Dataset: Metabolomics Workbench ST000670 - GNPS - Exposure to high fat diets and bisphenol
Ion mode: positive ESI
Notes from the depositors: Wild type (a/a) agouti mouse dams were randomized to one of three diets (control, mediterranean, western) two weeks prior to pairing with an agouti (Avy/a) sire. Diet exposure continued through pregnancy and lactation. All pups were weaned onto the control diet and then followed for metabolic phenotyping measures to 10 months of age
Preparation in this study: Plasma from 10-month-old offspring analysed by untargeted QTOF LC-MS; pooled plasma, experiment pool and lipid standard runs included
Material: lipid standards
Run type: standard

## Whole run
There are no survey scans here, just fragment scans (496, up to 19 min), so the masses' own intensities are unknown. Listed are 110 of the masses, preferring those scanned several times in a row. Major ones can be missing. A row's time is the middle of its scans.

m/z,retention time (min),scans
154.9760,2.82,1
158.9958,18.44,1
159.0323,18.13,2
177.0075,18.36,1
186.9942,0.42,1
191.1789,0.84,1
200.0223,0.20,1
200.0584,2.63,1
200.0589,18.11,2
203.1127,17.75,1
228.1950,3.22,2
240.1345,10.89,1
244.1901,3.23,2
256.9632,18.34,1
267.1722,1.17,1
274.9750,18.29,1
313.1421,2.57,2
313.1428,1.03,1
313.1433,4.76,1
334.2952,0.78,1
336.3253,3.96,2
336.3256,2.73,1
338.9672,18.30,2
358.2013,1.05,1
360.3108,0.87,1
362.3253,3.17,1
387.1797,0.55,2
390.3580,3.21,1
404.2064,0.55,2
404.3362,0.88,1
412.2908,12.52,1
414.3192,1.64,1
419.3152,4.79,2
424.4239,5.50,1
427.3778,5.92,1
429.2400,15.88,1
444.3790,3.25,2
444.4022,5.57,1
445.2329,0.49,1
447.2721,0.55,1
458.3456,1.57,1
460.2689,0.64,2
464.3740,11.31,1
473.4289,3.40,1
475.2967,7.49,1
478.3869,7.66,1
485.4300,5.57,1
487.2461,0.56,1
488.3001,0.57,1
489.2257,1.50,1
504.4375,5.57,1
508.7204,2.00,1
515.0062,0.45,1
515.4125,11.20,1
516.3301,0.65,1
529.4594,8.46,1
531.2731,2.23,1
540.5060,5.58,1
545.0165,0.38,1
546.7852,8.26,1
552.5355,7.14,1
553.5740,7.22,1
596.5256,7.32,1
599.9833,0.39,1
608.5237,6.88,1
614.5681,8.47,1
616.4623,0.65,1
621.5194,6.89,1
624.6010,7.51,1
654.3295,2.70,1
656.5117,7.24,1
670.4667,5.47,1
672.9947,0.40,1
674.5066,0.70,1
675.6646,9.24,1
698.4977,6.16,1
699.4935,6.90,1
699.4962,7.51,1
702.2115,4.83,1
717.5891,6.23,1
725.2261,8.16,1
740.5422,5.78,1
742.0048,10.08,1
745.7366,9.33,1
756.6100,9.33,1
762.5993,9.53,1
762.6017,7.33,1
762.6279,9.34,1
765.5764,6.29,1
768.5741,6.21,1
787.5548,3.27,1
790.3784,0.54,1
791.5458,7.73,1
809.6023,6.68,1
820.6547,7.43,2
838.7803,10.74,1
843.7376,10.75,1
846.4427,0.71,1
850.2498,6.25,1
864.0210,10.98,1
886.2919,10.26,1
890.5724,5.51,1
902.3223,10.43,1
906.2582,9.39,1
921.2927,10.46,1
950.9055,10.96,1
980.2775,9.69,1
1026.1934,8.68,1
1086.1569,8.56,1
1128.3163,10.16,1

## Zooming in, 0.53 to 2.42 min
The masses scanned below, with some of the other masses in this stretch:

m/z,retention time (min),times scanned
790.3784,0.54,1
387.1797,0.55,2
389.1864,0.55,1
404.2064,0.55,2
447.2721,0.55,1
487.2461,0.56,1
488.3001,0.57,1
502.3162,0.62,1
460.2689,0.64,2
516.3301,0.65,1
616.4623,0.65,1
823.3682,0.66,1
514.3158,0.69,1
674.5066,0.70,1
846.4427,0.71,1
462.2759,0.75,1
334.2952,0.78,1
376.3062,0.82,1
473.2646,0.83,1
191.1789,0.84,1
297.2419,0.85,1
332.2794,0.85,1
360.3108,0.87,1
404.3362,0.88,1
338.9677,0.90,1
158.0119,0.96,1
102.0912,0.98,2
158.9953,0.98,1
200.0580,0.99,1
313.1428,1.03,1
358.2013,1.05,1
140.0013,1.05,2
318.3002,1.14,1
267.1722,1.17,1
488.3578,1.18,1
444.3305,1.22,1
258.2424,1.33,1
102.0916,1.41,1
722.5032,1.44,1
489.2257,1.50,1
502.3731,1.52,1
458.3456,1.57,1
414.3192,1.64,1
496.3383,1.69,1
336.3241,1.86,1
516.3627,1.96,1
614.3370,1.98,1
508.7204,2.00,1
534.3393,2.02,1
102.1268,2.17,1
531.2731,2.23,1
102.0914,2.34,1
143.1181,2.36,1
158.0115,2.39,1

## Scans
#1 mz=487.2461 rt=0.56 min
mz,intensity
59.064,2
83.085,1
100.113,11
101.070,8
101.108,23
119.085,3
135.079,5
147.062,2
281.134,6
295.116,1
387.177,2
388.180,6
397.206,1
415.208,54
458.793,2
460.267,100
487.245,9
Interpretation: Low-mass fragments fit 101.108 C5H13N2+, 101.070 C4H9N2O+, 100.113 C6H14N+.

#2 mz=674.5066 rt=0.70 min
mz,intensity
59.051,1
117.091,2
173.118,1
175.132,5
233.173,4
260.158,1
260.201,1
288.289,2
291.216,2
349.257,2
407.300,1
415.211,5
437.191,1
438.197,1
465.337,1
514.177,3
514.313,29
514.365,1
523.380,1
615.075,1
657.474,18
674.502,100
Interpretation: Ion formula probably C33H72NO12+. A better scan would help confirm this.

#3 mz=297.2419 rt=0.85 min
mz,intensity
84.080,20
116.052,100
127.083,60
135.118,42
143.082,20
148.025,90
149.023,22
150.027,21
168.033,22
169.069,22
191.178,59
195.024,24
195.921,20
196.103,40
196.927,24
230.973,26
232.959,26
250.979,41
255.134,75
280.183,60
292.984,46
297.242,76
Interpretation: Low-mass fragments fit 135.118 C10H15+, 84.080 C5H10N+. Often a marker: 84.080 (lysine or pipecolate immonium); isomers are possible.

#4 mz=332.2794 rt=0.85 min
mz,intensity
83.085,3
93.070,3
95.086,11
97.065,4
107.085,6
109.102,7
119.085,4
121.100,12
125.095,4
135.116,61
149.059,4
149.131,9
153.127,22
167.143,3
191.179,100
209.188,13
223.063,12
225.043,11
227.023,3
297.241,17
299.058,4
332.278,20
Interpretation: Ion C18H38NO4+, likely [M+NH4]+ of C18H34O4; structure open.

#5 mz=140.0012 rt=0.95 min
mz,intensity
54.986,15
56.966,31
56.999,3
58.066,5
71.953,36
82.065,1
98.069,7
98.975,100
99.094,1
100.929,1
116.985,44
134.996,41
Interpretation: Reads as inorganic or metal-containing ion. Estimated probability 0.80.

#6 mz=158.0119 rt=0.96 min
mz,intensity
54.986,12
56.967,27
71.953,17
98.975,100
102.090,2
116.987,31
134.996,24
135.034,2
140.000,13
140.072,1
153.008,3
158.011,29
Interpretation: Reads as inorganic or metal-containing ion. Estimated probability 0.80.

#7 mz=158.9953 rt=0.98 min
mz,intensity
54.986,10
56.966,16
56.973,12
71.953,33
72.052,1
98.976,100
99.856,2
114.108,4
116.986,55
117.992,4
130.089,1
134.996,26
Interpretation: Reads as inorganic or metal-containing ion. Estimated probability 0.80.

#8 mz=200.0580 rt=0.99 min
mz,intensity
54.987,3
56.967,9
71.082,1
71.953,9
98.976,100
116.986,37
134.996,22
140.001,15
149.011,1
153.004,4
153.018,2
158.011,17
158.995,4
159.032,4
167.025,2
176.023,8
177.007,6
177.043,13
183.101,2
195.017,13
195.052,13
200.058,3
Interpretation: Probably not a sample metabolite as such: calcium adduct ion, CaC7H14NO3+. Estimated probability 0.80.

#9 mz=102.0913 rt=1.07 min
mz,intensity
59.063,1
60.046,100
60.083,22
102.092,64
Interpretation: Ion formula probably C5H12NO+.

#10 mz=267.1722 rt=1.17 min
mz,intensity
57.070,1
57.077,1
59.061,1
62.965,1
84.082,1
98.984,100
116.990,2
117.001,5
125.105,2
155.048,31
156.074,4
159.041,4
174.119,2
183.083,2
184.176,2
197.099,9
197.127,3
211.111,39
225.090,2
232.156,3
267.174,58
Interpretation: Mass differences fit C4H8 to 211.111. Candidate ion formulas, none certain: C12H28O4P+ 0.33.

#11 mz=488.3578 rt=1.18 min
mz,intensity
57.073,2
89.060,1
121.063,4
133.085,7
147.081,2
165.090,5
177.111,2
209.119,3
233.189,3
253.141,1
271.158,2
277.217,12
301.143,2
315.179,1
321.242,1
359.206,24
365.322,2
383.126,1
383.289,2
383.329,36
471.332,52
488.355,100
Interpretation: [M+NH4]+ of C26H46O7, probably CC(C)(C)CC(C)(C)c1ccc(OCCOCCOCCOCCOCCOCCO)cc1. Estimated probability 0.76.
Structure candidates for C26H46O7 [M+NH4]+, most likely first:
- 0.76 CC(C)(C)CC(C)(C)c1ccc(OCCOCCOCCOCCOCCOCCO)cc1
- 0.24 none of these
Peak formulas, by exact mass:
- 488.355 precursor
- 471.332 C26H47O7+ (loss of NH3)
- 359.206 C18H31O7+ (loss of C8H19N)
- 233.189 C16H25O+
- 165.090 C10H13O2+
- 121.063 C8H9O+

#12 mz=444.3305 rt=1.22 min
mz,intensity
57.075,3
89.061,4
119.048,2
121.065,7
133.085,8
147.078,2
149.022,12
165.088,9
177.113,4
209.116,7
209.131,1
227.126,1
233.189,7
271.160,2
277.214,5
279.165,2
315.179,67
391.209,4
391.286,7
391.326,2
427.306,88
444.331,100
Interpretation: [M+NH4]+ of C24H42O6, probably CC(C)(C)CC(C)(C)c1ccc(OCCOCCOCCOCCOCCO)cc1. Estimated probability 0.76.
Structure candidates for C24H42O6 [M+NH4]+, most likely first:
- 0.76 CC(C)(C)CC(C)(C)c1ccc(OCCOCCOCCOCCOCCO)cc1
- 0.24 none of these
Peak formulas, by exact mass:
- 444.331 precursor
- 427.306 C24H43O6+ (loss of NH3)
- 391.286 C24H39O4+ (loss of 2 H2O + NH3)
- 315.179 C16H27O6+ (loss of C8H19N)
- 233.189 C16H25O+
- 209.116 C12H17O3+
- 149.022 C8H5O3+
- 121.065 C8H9O+

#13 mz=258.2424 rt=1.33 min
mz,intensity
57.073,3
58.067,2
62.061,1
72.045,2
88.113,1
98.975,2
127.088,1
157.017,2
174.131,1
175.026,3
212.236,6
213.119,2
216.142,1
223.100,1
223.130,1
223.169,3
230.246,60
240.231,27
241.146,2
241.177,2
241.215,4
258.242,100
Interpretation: Ion formula probably C15H32NO2+. Estimated probability 0.79.
Peak formulas, by exact mass:
- 258.242 precursor
- 241.215 C15H29O2+ (loss of NH3)
- 240.231 C15H30NO+ (loss of H2O)
- 230.246 C14H32NO+ (loss of CO)
- 212.236 C14H30N+ (loss of CH2O2)

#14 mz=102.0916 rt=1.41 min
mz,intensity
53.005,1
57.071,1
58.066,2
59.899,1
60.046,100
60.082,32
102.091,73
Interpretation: Ion formula probably C5H12NO+.

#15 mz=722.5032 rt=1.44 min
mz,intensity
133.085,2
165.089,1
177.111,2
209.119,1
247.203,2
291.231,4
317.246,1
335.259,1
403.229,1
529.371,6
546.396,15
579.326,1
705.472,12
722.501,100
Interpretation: Ion formula probably C37H72NO12+. Estimated probability 0.78.
Peak formulas, by exact mass:
- 722.501 precursor
- 705.472 C37H69O12+ (loss of NH3)
- 546.396 C29H56NO8+ (loss of C8H16O4)
- 529.371 C29H53O8+ (loss of C8H19NO4)
- 403.229 C20H35O8+
- 335.259 C21H35O3+
- 291.231 C19H31O2+
- 247.203 C17H27O+
- 177.111 C8H17O4+
- 165.089 C10H13O2+
- 133.085 C6H13O3+

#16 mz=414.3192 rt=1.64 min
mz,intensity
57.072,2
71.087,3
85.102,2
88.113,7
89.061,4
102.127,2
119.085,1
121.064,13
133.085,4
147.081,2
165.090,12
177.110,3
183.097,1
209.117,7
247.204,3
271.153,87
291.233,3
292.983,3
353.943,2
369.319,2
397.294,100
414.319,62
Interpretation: [M+NH4]+ of C23H40O5; a weak lead is CCCCCCC(C)(C)c1ccc(OCCOCCOCCOCCO)cc1 or something close to it. Estimated probability 0.51.
Structure candidates for C23H40O5 [M+NH4]+, most likely first:
- 0.41 CCCCCCC(C)(C)c1ccc(OCCOCCOCCOCCO)cc1
- 0.10 nonoxynol 4, CCCCCCCCCc1ccc(OCCOCCOCCOCCO)cc1
- 0.49 none of these
Peak formulas, by exact mass:
- 414.319 precursor
- 397.294 C23H41O5+ (loss of NH3)
- 271.153 C14H23O5+ (loss of C9H21N)
- 209.117 C12H17O3+
- 165.090 C10H13O2+
- 121.064 C8H9O+

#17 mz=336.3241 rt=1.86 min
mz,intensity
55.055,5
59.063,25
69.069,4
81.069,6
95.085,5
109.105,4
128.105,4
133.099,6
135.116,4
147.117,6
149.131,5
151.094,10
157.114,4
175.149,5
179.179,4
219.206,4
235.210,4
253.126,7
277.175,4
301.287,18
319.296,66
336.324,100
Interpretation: Ion formula probably C22H42NO+. A better scan would help confirm this. Estimated probability 0.76.
Peak formulas, by exact mass:
- 336.324 precursor
- 319.296 C22H39O+ (loss of NH3)
- 301.287 C22H37+ (loss of H2O + NH3)
- 179.179 C13H23+ (loss of C9H19NO)
- 175.149 C13H19+
- 149.131 C11H17+ (loss of C11H25NO)
- 147.117 C11H15+
- 135.116 C10H15+
- 95.085 C7H11+
- 81.069 C6H9+
- 69.069 C5H9+
- 55.055 C4H7+

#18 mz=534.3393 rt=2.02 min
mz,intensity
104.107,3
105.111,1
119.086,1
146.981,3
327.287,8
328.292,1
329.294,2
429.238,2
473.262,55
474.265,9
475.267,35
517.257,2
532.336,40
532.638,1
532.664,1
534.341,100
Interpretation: Mass differences fit C3H9N to 475.267. Low-mass fragments fit 104.107 C5H14NO+.

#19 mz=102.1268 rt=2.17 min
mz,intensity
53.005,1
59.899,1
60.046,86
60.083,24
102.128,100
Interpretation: Ion formula probably C6H16N+.

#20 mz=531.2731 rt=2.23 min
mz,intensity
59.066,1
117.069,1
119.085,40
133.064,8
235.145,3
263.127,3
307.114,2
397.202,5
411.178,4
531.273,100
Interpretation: Ion formula probably C33H39O6+. This ion alone may not settle the call. Estimated probability 0.69.
Peak formulas, by exact mass:
- 531.273 precursor
- 411.178 C24H27O6+ (loss of C9H12)
- 397.202 C24H29O5+ (loss of C9H10O)
- 307.114 C16H19O6+
- 263.127 C15H19O4+
- 133.064 C9H9O+
- 119.085 C9H11+

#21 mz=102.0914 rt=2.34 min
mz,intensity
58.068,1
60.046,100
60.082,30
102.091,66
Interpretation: Ion formula probably C5H12NO+.

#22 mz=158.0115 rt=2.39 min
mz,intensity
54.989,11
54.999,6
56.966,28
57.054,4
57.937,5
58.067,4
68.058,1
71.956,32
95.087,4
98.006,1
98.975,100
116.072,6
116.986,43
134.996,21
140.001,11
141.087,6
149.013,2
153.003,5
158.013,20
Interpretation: Reads as inorganic or metal-containing ion. Estimated probability 0.80.

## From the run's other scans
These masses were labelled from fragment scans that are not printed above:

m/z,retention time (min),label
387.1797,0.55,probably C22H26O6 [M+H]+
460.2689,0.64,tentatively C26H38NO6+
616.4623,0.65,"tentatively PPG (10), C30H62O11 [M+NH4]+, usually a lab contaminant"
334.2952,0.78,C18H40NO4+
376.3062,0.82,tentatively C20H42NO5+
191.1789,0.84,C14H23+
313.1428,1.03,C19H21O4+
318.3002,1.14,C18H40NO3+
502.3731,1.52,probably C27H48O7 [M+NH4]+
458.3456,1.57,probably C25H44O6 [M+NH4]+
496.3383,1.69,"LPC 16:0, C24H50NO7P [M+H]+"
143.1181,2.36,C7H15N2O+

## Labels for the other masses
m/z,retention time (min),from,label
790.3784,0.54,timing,probably [2M+NH4]+ of the molecule that gives 387.1797 (C22H26O6)
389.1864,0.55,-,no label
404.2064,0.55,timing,probably [M+NH4]+ of the molecule that gives 387.1797 (C22H26O6)
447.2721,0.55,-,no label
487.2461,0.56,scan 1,no label
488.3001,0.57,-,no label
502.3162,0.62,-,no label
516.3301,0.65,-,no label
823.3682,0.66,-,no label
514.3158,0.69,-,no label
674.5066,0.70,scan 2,tentatively C33H72NO12+
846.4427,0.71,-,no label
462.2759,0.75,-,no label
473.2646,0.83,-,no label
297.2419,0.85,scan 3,no label
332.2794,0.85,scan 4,probably C18H34O4 [M+NH4]+
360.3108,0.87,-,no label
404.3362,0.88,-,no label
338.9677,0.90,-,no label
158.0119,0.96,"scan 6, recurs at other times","probably an inorganic or metal-containing ion (perhaps background, or a peak's tail)"
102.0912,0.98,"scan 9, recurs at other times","tentatively C5H12NO+ (perhaps background, or a peak's tail)"
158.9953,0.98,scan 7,probably an inorganic or metal-containing ion
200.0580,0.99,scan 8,probably a calcium adduct ion
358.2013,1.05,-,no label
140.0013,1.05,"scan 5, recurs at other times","probably an inorganic or metal-containing ion (perhaps background, or a peak's tail)"
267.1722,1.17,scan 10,no label
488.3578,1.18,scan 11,"likely CC(C)(C)CC(C)(C)c1ccc(OCCOCCOCCOCCOCCOCCO)cc1, C26H46O7 [M+NH4]+, usually a lab contaminant"
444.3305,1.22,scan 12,"likely CC(C)(C)CC(C)(C)c1ccc(OCCOCCOCCOCCOCCO)cc1, C24H42O6 [M+NH4]+, usually a lab contaminant"
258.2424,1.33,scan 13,tentatively C15H32NO2+
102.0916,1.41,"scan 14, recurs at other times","tentatively C5H12NO+ (perhaps background, or a peak's tail)"
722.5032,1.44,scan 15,tentatively C37H72NO12+
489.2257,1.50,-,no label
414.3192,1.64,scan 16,"tentatively CCCCCCC(C)(C)c1ccc(OCCOCCOCCOCCO)cc1 or an isomer, C23H40O5 [M+NH4]+, usually a lab contaminant"
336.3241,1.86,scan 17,tentatively C22H42NO+
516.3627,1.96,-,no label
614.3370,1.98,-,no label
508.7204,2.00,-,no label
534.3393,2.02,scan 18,no label
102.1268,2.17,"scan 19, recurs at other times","tentatively C6H16N+ (perhaps background, or a peak's tail)"
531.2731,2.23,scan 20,tentatively C33H39O6+
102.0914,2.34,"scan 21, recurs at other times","tentatively C5H12NO+ (perhaps background, or a peak's tail)"
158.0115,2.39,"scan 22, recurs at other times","probably an inorganic or metal-containing ion (perhaps background, or a peak's tail)"

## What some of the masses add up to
- At 0.55 min, 3 masses probably come from one molecule, C22H26O6: 387.1797 [M+H]+, 404.2064 [M+NH4]+ and 790.3784 [2M+NH4]+.